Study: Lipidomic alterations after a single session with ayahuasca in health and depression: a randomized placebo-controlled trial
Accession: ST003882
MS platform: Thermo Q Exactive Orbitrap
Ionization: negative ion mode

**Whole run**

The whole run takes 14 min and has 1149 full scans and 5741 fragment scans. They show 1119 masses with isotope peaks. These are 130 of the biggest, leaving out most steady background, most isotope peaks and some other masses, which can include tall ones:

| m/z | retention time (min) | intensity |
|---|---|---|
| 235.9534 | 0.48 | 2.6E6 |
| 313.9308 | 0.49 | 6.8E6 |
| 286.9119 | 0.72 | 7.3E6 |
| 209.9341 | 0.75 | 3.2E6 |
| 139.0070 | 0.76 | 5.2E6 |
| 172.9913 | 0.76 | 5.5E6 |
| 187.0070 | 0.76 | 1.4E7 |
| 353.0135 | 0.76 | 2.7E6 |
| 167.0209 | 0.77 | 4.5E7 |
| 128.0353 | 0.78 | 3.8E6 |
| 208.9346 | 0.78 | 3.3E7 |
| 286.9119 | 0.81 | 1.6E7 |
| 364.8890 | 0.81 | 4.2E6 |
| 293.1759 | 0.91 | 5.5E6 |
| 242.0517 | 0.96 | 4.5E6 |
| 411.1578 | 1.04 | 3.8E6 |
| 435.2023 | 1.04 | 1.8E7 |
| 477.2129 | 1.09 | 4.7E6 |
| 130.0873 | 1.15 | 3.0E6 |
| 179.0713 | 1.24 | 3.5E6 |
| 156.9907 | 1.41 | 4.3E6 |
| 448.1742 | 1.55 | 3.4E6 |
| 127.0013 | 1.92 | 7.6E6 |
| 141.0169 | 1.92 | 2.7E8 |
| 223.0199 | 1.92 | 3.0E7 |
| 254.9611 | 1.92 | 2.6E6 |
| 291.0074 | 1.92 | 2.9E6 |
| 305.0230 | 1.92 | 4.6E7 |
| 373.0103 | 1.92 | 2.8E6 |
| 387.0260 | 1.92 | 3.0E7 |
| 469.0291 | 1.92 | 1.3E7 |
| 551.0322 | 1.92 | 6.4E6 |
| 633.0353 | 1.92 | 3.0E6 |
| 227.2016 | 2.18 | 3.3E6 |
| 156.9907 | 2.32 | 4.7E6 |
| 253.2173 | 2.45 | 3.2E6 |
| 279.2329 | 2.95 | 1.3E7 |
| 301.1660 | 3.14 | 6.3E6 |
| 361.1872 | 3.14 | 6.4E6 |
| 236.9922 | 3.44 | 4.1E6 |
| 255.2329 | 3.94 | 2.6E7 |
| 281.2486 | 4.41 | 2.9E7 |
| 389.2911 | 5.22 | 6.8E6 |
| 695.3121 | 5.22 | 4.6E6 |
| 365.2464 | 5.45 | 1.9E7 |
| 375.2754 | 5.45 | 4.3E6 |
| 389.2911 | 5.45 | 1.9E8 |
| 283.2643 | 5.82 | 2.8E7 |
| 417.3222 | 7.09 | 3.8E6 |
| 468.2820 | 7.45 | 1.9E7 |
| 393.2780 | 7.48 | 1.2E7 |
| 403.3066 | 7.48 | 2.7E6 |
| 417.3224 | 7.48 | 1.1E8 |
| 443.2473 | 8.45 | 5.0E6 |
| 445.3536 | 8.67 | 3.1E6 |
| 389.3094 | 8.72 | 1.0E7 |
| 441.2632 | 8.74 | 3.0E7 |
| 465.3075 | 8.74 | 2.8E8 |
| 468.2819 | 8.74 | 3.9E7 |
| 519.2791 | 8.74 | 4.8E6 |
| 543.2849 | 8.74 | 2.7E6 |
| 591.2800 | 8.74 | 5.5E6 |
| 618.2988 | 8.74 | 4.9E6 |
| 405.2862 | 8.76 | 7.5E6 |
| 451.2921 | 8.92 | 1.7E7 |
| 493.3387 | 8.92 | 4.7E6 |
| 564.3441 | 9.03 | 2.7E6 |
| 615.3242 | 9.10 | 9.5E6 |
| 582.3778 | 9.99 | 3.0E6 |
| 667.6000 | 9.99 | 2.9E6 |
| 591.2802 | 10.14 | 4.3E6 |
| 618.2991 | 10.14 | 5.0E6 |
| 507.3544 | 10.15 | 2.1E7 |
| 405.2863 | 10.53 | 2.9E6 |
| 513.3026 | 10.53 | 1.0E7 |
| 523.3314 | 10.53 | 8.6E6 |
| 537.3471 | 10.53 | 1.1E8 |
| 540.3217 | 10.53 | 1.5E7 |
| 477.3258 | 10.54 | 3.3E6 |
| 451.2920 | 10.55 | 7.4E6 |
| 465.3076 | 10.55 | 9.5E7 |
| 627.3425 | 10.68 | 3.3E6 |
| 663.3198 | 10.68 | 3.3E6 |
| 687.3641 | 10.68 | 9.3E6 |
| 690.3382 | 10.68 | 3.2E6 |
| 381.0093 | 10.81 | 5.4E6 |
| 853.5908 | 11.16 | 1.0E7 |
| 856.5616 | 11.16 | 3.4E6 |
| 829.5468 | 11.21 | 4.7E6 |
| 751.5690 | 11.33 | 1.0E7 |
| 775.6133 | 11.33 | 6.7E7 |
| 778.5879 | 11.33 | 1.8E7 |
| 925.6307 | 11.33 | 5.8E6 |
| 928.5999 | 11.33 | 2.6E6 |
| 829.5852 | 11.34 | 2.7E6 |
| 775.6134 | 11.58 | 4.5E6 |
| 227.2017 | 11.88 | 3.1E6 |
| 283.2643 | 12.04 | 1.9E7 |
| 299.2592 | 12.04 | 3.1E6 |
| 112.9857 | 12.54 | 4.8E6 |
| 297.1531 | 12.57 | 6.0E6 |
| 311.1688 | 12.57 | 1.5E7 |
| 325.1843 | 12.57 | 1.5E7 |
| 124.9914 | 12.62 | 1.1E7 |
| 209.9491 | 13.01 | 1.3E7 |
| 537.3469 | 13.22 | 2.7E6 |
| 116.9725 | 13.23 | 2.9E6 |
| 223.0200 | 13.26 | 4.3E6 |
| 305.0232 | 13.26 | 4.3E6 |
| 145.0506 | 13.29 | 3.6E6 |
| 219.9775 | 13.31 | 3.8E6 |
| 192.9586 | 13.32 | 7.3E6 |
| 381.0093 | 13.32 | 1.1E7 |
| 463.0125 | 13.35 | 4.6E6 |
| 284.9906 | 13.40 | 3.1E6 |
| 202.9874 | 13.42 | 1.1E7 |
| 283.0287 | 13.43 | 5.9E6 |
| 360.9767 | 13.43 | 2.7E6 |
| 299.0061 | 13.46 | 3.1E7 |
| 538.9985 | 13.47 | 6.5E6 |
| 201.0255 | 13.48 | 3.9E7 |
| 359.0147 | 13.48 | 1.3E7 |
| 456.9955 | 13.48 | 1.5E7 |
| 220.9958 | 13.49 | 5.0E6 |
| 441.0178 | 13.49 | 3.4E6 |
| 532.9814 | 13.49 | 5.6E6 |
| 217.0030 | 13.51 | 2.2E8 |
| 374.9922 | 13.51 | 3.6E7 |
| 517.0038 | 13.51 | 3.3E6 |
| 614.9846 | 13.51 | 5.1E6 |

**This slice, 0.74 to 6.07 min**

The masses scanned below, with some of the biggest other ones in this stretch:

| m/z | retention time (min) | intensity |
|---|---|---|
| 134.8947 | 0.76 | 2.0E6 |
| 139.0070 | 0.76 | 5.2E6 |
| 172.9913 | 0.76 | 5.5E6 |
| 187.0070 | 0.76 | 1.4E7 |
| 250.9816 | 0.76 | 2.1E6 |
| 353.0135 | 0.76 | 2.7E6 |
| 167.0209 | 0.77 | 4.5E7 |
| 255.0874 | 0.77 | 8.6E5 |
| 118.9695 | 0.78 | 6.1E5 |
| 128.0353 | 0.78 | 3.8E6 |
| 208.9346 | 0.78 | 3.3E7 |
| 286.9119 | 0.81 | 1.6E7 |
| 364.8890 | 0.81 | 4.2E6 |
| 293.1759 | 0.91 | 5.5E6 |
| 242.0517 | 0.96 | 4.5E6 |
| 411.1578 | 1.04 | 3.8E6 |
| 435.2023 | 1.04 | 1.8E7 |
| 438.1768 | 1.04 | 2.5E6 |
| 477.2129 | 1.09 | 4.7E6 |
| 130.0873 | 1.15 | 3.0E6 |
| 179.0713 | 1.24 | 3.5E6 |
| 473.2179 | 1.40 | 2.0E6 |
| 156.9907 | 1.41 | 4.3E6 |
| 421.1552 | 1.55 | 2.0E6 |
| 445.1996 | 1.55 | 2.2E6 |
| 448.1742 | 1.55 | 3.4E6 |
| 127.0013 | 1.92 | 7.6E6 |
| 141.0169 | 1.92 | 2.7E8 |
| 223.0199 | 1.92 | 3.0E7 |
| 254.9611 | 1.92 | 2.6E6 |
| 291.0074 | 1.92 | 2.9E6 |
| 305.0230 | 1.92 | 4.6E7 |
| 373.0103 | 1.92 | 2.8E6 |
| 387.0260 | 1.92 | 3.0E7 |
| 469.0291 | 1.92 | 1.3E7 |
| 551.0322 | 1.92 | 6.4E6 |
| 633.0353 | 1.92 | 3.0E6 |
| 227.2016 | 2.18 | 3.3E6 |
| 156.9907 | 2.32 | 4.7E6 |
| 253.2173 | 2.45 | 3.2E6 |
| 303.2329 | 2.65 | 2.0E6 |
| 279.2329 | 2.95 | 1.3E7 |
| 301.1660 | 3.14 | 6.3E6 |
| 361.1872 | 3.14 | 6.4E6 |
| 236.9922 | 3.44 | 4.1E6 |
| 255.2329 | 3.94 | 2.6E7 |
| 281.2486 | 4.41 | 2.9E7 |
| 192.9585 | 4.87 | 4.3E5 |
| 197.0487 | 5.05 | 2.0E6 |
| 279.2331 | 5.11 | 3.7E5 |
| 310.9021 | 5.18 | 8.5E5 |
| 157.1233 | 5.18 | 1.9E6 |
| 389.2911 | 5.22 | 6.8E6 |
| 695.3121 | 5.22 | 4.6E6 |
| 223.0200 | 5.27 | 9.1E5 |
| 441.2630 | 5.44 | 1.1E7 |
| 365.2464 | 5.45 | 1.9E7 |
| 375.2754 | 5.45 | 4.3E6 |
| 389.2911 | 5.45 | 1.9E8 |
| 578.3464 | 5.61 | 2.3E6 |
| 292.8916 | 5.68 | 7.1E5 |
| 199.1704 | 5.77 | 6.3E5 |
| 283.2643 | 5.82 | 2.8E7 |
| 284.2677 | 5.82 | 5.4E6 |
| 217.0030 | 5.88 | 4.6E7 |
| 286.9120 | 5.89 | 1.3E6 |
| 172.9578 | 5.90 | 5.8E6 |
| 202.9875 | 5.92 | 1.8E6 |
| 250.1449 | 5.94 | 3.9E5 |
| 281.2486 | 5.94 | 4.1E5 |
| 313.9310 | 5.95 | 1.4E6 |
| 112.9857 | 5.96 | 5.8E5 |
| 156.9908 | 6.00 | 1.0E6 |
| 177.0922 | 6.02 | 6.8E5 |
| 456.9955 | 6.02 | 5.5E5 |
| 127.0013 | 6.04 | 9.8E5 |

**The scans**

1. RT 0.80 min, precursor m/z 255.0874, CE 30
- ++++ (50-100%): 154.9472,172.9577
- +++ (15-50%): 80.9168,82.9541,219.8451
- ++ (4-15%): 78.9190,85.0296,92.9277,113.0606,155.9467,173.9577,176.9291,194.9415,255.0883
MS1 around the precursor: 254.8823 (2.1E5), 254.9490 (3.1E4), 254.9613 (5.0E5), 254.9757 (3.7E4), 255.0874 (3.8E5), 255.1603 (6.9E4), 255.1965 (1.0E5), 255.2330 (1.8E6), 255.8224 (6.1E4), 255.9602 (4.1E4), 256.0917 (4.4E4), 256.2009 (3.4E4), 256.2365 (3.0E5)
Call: Low-mass fragments fit 113.0606 C6H9O2-, 85.0296 C4H5O2-. The spectrum may be mixed.

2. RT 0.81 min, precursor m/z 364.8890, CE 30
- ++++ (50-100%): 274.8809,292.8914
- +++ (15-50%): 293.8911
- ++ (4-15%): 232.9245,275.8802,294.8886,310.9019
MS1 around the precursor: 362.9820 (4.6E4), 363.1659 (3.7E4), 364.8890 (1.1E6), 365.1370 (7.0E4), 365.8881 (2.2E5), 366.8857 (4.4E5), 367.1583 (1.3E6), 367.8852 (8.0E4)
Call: Reads as inorganic or metal-containing ion. Confidence 0.80.

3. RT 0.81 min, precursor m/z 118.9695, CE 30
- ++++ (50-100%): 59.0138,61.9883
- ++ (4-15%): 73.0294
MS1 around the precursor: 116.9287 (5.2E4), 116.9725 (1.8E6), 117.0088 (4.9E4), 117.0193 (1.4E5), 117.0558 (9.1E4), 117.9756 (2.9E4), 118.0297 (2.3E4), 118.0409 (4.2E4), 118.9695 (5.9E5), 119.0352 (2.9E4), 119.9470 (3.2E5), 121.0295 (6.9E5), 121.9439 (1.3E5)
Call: No annotation.

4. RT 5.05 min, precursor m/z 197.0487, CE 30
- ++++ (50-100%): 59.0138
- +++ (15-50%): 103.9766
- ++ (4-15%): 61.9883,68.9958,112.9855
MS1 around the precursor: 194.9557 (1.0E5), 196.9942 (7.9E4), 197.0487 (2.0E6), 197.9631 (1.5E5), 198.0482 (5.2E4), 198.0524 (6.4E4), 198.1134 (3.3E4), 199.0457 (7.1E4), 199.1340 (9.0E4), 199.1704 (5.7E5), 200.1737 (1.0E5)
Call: Tentative formulas, best first: C6H13O5S- 0.40. Low-mass fragments fit 59.0138 C2H3O2-.

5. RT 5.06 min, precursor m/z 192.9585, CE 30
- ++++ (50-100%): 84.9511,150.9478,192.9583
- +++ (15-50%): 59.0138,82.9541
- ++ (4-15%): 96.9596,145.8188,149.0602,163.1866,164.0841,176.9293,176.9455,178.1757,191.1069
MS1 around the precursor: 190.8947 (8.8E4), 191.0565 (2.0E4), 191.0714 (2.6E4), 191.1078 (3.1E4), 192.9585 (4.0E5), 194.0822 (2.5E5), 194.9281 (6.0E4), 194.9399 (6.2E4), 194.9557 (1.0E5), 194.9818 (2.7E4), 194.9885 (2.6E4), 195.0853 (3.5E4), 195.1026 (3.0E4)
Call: Reads as inorganic or metal-containing ion. Confidence 0.80.

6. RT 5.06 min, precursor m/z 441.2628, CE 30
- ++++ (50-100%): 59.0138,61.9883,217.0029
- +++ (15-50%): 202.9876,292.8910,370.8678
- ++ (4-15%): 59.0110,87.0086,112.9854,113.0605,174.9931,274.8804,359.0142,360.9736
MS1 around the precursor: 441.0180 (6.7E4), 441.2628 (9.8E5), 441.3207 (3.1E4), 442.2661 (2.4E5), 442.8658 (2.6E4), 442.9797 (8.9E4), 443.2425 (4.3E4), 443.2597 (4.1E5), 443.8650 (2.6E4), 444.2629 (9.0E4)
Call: Low-mass fragments fit 113.0605 C6H9O2-, 87.0086 C3H3O3-, 59.0138 C2H3O2-.

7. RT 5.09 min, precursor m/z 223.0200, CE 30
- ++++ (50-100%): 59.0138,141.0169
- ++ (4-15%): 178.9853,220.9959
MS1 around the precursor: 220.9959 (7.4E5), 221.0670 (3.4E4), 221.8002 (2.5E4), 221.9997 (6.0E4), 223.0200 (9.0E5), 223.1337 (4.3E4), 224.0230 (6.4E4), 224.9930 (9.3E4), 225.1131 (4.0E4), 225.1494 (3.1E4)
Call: Probably not a sample metabolite as such: salt cluster ion, C6H9O6Na2-. Confidence 0.97.

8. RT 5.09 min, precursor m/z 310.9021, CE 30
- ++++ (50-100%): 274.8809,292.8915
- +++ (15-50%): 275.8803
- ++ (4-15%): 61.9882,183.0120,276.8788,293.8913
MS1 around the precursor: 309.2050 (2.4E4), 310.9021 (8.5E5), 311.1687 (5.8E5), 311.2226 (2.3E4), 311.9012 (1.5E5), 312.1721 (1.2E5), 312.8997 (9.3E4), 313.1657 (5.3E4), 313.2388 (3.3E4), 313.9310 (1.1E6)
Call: Reads as inorganic or metal-containing ion. Confidence 0.80.

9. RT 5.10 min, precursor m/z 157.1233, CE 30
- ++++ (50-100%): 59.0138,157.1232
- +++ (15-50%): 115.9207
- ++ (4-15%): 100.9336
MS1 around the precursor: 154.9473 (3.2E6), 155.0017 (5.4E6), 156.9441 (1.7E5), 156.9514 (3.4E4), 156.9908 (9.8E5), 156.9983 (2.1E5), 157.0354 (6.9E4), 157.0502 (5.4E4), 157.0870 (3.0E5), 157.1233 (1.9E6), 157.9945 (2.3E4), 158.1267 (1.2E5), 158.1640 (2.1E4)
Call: Likely formula C9H18O2 ([M-H]-, ion C9H17O2-). Confidence 0.73. The spectrum may be mixed.
Assigned peaks:
m/z 59.0138 C2H3O2-
m/z 157.1232 C9H17O2- precursor

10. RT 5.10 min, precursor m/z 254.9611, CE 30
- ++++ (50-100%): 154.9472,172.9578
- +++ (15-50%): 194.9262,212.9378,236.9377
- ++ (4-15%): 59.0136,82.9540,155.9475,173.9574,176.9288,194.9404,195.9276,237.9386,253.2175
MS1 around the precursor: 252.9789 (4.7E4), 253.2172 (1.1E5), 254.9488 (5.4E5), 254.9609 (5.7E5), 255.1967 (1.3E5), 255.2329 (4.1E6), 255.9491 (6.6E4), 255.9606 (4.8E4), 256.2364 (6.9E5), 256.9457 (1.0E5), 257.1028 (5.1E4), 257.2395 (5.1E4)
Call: Reads as inorganic or metal-containing ion. Confidence 0.80. The spectrum may be mixed.

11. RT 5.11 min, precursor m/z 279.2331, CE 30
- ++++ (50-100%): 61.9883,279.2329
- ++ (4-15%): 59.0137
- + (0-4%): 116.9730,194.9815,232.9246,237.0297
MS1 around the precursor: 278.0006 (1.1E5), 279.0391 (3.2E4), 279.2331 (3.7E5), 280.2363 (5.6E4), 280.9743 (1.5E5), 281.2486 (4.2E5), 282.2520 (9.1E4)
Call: Ion formula C18H31O2-; adduct and structure open.

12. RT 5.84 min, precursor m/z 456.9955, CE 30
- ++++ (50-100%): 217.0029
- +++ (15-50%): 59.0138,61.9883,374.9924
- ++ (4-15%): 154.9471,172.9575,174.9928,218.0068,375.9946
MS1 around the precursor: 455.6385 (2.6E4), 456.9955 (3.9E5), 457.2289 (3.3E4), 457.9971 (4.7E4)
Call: Reads as metal adduct ion. Confidence 0.57.

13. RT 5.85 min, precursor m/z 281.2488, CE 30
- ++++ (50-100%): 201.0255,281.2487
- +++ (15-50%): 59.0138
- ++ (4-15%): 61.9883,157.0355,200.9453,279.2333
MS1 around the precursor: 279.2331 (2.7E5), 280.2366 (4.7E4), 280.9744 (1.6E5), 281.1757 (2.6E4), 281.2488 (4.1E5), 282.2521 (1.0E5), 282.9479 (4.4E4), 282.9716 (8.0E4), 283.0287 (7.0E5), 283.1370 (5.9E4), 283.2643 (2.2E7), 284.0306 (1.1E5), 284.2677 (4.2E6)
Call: Best ion formula, uncertain: C18H33O2-.

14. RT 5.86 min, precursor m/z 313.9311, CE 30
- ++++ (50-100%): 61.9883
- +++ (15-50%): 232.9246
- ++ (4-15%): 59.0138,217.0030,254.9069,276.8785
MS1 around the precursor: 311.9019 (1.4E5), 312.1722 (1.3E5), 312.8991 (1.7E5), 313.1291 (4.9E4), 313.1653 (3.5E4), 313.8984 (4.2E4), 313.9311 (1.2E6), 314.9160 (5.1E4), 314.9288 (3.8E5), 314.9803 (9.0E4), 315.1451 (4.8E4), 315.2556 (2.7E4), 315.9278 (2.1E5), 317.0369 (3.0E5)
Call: Probably not a sample metabolite as such: salt cluster ion, C2H8NO8SNa3K-. Confidence 0.96.

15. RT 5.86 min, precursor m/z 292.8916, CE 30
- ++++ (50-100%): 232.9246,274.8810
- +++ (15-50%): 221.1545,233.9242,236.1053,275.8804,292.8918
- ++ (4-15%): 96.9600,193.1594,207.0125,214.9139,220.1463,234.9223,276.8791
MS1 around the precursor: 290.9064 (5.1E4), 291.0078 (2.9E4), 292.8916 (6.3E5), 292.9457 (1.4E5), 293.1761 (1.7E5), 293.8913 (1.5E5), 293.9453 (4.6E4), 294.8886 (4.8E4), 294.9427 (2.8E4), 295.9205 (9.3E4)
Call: Reads as inorganic or metal-containing ion. Confidence 0.80.

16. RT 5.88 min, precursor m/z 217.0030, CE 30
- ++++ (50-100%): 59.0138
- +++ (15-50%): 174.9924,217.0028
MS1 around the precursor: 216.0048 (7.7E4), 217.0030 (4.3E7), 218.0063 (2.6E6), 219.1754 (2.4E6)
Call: Losses from the precursor: C2H2O to 174.9924. Low-mass fragments fit 59.0138 C2H3O2-.

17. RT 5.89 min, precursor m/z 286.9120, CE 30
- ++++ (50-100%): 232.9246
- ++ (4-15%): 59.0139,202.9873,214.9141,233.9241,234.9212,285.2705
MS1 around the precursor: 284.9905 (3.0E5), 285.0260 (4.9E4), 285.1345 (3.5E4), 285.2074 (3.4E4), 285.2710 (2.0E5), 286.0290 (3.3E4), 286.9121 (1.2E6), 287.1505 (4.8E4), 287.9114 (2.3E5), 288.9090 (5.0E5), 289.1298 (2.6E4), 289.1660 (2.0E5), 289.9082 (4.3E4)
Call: Reads as inorganic or metal-containing ion. Confidence 0.80.

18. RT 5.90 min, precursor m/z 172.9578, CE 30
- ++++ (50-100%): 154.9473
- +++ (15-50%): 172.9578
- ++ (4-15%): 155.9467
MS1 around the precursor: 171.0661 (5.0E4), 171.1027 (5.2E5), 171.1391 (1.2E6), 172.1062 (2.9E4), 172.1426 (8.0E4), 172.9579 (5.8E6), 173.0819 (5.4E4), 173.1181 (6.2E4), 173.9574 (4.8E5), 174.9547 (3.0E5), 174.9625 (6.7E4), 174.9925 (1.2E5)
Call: Tentative formulas, best first: C5H2ClN2OS- 0.61. The first would be C5H3ClN2OS as [M-H]-. Losses from the precursor: H2O to 154.9473.

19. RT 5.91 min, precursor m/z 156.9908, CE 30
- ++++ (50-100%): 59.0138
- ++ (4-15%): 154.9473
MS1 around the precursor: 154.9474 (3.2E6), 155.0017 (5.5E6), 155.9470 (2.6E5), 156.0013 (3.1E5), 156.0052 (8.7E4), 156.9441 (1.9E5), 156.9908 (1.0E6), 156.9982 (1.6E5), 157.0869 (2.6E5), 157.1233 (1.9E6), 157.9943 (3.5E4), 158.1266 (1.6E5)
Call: Losses from the precursor: H3PO4 to 59.0138. Low-mass fragments fit 59.0138 C2H3O2-. The spectrum may be mixed.

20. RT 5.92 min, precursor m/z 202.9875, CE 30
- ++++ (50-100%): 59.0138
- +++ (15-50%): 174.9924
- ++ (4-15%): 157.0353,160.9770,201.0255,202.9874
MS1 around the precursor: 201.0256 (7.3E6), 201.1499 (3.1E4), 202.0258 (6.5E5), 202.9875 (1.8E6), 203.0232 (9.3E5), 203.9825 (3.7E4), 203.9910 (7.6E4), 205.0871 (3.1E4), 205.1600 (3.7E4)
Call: Tentative formulas, best first: C3H9O6P2- 0.62. The first would be C3H10O6P2 as [M-H]-. If C3H9O6P2-: peaks explained: 174.9924 C2H9O5P2-, 160.9770 CH7O5P2-, 59.0138 C2H3O2-. Losses from the precursor: CO to 174.9924.

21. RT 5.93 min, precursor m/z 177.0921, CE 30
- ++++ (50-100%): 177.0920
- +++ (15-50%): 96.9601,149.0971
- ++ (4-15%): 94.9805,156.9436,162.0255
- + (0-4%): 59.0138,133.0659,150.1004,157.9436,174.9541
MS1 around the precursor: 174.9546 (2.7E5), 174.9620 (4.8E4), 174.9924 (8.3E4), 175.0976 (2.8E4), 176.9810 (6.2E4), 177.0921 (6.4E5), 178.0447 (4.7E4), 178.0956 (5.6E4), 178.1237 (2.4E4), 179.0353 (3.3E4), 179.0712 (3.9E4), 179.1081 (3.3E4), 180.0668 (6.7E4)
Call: Likely formula C11H14O2 ([M-H]-, ion C11H13O2-).

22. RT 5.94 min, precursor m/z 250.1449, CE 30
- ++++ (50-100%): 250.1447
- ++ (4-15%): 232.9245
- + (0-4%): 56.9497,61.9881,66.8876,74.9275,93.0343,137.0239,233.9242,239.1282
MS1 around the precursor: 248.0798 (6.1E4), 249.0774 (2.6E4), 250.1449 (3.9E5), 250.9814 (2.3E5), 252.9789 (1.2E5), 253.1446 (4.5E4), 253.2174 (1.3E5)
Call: Best ion formula, uncertain: C14H20NO3-.

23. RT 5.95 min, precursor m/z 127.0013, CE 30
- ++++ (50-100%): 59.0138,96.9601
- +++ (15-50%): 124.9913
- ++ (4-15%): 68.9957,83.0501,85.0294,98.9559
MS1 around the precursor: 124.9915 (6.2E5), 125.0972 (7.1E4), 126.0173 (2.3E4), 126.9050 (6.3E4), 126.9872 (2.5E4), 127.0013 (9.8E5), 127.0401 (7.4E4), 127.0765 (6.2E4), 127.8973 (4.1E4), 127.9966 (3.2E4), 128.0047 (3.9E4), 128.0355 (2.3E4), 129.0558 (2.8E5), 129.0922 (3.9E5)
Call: Low-mass fragments fit 59.0138 C2H3O2-.

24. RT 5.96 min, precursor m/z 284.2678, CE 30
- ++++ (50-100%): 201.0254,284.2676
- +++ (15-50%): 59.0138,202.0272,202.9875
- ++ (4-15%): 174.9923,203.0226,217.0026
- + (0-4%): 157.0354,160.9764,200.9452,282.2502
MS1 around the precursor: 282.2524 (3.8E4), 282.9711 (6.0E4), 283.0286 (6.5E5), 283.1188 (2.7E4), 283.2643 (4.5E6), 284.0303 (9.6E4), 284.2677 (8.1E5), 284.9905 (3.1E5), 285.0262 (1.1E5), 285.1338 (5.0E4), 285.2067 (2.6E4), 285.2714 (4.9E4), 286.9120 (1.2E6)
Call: Ion formula C18H35O2-; adduct and structure open. The selected precursor is its M+1 isotope peak.

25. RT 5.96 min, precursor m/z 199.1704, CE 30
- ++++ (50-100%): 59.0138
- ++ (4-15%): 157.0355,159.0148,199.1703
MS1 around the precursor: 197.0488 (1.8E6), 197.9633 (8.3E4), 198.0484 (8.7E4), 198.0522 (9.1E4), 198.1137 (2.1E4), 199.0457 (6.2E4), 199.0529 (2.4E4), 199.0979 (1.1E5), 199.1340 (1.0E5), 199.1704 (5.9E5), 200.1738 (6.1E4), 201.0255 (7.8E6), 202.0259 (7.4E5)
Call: Likely formula C12H24O2 ([M-H]-, ion C12H23O2-). Confidence 0.72.
Assigned peaks:
m/z 59.0138 C2H3O2-
m/z 199.1703 C12H23O2- precursor

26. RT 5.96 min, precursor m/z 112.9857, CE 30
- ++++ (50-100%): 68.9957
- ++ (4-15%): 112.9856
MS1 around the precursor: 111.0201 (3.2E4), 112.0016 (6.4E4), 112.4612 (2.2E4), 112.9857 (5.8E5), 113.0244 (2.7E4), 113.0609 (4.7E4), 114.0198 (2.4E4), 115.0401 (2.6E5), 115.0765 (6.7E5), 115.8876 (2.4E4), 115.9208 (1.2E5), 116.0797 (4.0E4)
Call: [M-H]- of C2HF3O2; best candidate, uncertain: Trifluoroacetic acid, O=C(O)C(F)(F)F. Confidence 0.60. Likely class: Carboxylic acids and derivatives.
Assigned peaks:
m/z 68.9957 CF3-
m/z 112.9856 C2F3O2- precursor
Possible structures for C2HF3O2 [M-H]- (probability):
Trifluoroacetic acid, O=C(O)C(F)(F)F (0.60)
2,2-difluoro-2-hydroxyacetyl fluoride, O=C(F)C(O)(F)F (0.09)
difluoromethyl carbonofluoridate, O=C(F)OC(F)F (0.03)
other (0.28)

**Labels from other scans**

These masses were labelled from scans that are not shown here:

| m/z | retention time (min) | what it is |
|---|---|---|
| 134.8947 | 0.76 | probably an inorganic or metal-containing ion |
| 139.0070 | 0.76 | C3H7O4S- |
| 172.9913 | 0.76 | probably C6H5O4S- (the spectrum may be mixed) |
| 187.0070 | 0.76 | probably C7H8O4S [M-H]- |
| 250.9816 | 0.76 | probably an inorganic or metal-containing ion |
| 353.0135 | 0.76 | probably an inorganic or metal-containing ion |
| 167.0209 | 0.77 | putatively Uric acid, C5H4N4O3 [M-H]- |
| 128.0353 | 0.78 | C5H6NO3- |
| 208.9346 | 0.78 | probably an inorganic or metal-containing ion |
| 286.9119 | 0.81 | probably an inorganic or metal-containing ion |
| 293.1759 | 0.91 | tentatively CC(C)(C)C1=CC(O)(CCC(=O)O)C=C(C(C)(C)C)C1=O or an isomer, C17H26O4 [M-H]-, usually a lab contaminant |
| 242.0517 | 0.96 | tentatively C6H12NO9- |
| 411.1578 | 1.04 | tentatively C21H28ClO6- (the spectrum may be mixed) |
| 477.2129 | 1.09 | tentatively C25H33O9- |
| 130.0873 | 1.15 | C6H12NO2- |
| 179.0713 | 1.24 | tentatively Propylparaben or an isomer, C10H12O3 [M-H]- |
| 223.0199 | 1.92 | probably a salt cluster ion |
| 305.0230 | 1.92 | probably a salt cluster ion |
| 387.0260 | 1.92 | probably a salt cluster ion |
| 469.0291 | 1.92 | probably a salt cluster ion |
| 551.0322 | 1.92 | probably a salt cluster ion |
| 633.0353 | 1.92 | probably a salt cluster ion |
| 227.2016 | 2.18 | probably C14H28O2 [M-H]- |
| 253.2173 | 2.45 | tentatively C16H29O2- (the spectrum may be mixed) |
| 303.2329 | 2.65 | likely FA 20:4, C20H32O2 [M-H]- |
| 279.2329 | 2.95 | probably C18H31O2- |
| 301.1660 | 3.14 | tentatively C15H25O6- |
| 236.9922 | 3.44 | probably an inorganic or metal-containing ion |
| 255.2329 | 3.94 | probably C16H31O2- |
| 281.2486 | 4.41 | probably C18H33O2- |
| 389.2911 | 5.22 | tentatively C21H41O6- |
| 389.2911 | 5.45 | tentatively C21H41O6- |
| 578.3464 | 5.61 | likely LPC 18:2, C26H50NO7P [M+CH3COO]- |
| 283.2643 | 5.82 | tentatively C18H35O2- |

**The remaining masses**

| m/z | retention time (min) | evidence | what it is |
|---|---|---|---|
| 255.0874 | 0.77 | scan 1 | unassigned |
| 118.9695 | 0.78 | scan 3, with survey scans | probably an isotope peak of 116.9725 |
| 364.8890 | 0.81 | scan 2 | probably an inorganic or metal-containing ion |
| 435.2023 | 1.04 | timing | probably [M+CH3COO]- of the molecule that gives 411.1578 (tentatively C21H28O6) |
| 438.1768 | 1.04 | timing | probably [M+NO3]- of the molecule that gives 411.1578 (tentatively C21H28O6) |
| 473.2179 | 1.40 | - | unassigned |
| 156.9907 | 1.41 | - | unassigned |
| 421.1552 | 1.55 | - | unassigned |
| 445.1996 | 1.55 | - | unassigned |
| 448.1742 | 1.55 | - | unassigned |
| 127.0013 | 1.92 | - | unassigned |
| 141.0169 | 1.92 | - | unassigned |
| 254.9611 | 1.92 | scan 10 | probably an inorganic or metal-containing ion |
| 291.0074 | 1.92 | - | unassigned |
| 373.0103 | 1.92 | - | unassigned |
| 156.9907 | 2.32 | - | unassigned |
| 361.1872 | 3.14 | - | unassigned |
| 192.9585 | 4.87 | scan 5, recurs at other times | probably an inorganic or metal-containing ion (perhaps background, or a peak's tail) |
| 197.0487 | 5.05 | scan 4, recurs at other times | unassigned (perhaps background, or a peak's tail) |
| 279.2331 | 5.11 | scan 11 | probably C18H31O2- |
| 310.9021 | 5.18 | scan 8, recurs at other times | probably an inorganic or metal-containing ion (perhaps background, or a peak's tail) |
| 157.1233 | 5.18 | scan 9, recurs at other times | probably C9H18O2 [M-H]- (the spectrum may be mixed) (perhaps background, or a peak's tail) |
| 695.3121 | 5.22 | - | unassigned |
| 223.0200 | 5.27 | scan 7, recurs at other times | probably a salt cluster ion (perhaps background, or a peak's tail) |
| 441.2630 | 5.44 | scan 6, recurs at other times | unassigned (perhaps background, or a peak's tail) |
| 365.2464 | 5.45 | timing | probably [M+Cl]- of the molecule that gives 389.2911 (tentatively C19H38O4) |
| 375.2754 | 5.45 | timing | probably [M+HCOO]- of the molecule that gives 389.2911 (tentatively C19H38O4) |
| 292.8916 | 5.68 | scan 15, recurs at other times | probably an inorganic or metal-containing ion (perhaps background, or a peak's tail) |
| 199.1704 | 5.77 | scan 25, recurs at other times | probably C12H24O2 [M-H]- (perhaps background, or a peak's tail) |
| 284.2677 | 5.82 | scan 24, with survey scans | probably an isotope peak of 283.2643 |
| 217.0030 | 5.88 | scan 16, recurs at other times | unassigned (perhaps background, or a peak's tail) |
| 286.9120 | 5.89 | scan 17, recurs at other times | probably an inorganic or metal-containing ion (perhaps background, or a peak's tail) |
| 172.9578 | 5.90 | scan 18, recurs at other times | unassigned (perhaps background, or a peak's tail) |
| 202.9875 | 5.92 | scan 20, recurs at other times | unassigned (perhaps background, or a peak's tail) |
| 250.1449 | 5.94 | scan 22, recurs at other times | tentatively C14H20NO3- (perhaps background, or a peak's tail) |
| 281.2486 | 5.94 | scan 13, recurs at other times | tentatively C18H33O2- (perhaps background, or a peak's tail) |
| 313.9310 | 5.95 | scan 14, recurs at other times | probably a salt cluster ion (perhaps background, or a peak's tail) |
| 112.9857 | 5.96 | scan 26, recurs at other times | tentatively Trifluoroacetic acid, C2HF3O2 [M-H]-, usually a lab contaminant (perhaps background, or a peak's tail) |
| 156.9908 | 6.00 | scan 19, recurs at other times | unassigned (perhaps background, or a peak's tail) |
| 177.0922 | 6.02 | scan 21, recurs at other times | probably C11H14O2 [M-H]- (perhaps background, or a peak's tail) |
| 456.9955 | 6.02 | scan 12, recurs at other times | probably a metal adduct ion (perhaps background, or a peak's tail) |
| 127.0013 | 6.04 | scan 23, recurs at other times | unassigned (perhaps background, or a peak's tail) |

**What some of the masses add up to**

- At 1.04 min, 3 masses probably come from one molecule, C21H28O6: 411.1578 [M+Cl]-, 435.2023 [M+CH3COO]- and 438.1768 [M+NO3]-.
- At 5.45 min, 3 masses probably come from one molecule, C19H38O4: 389.2911 [M+CH3COO]-, 375.2754 [M+HCOO]- and 365.2464 [M+Cl]-.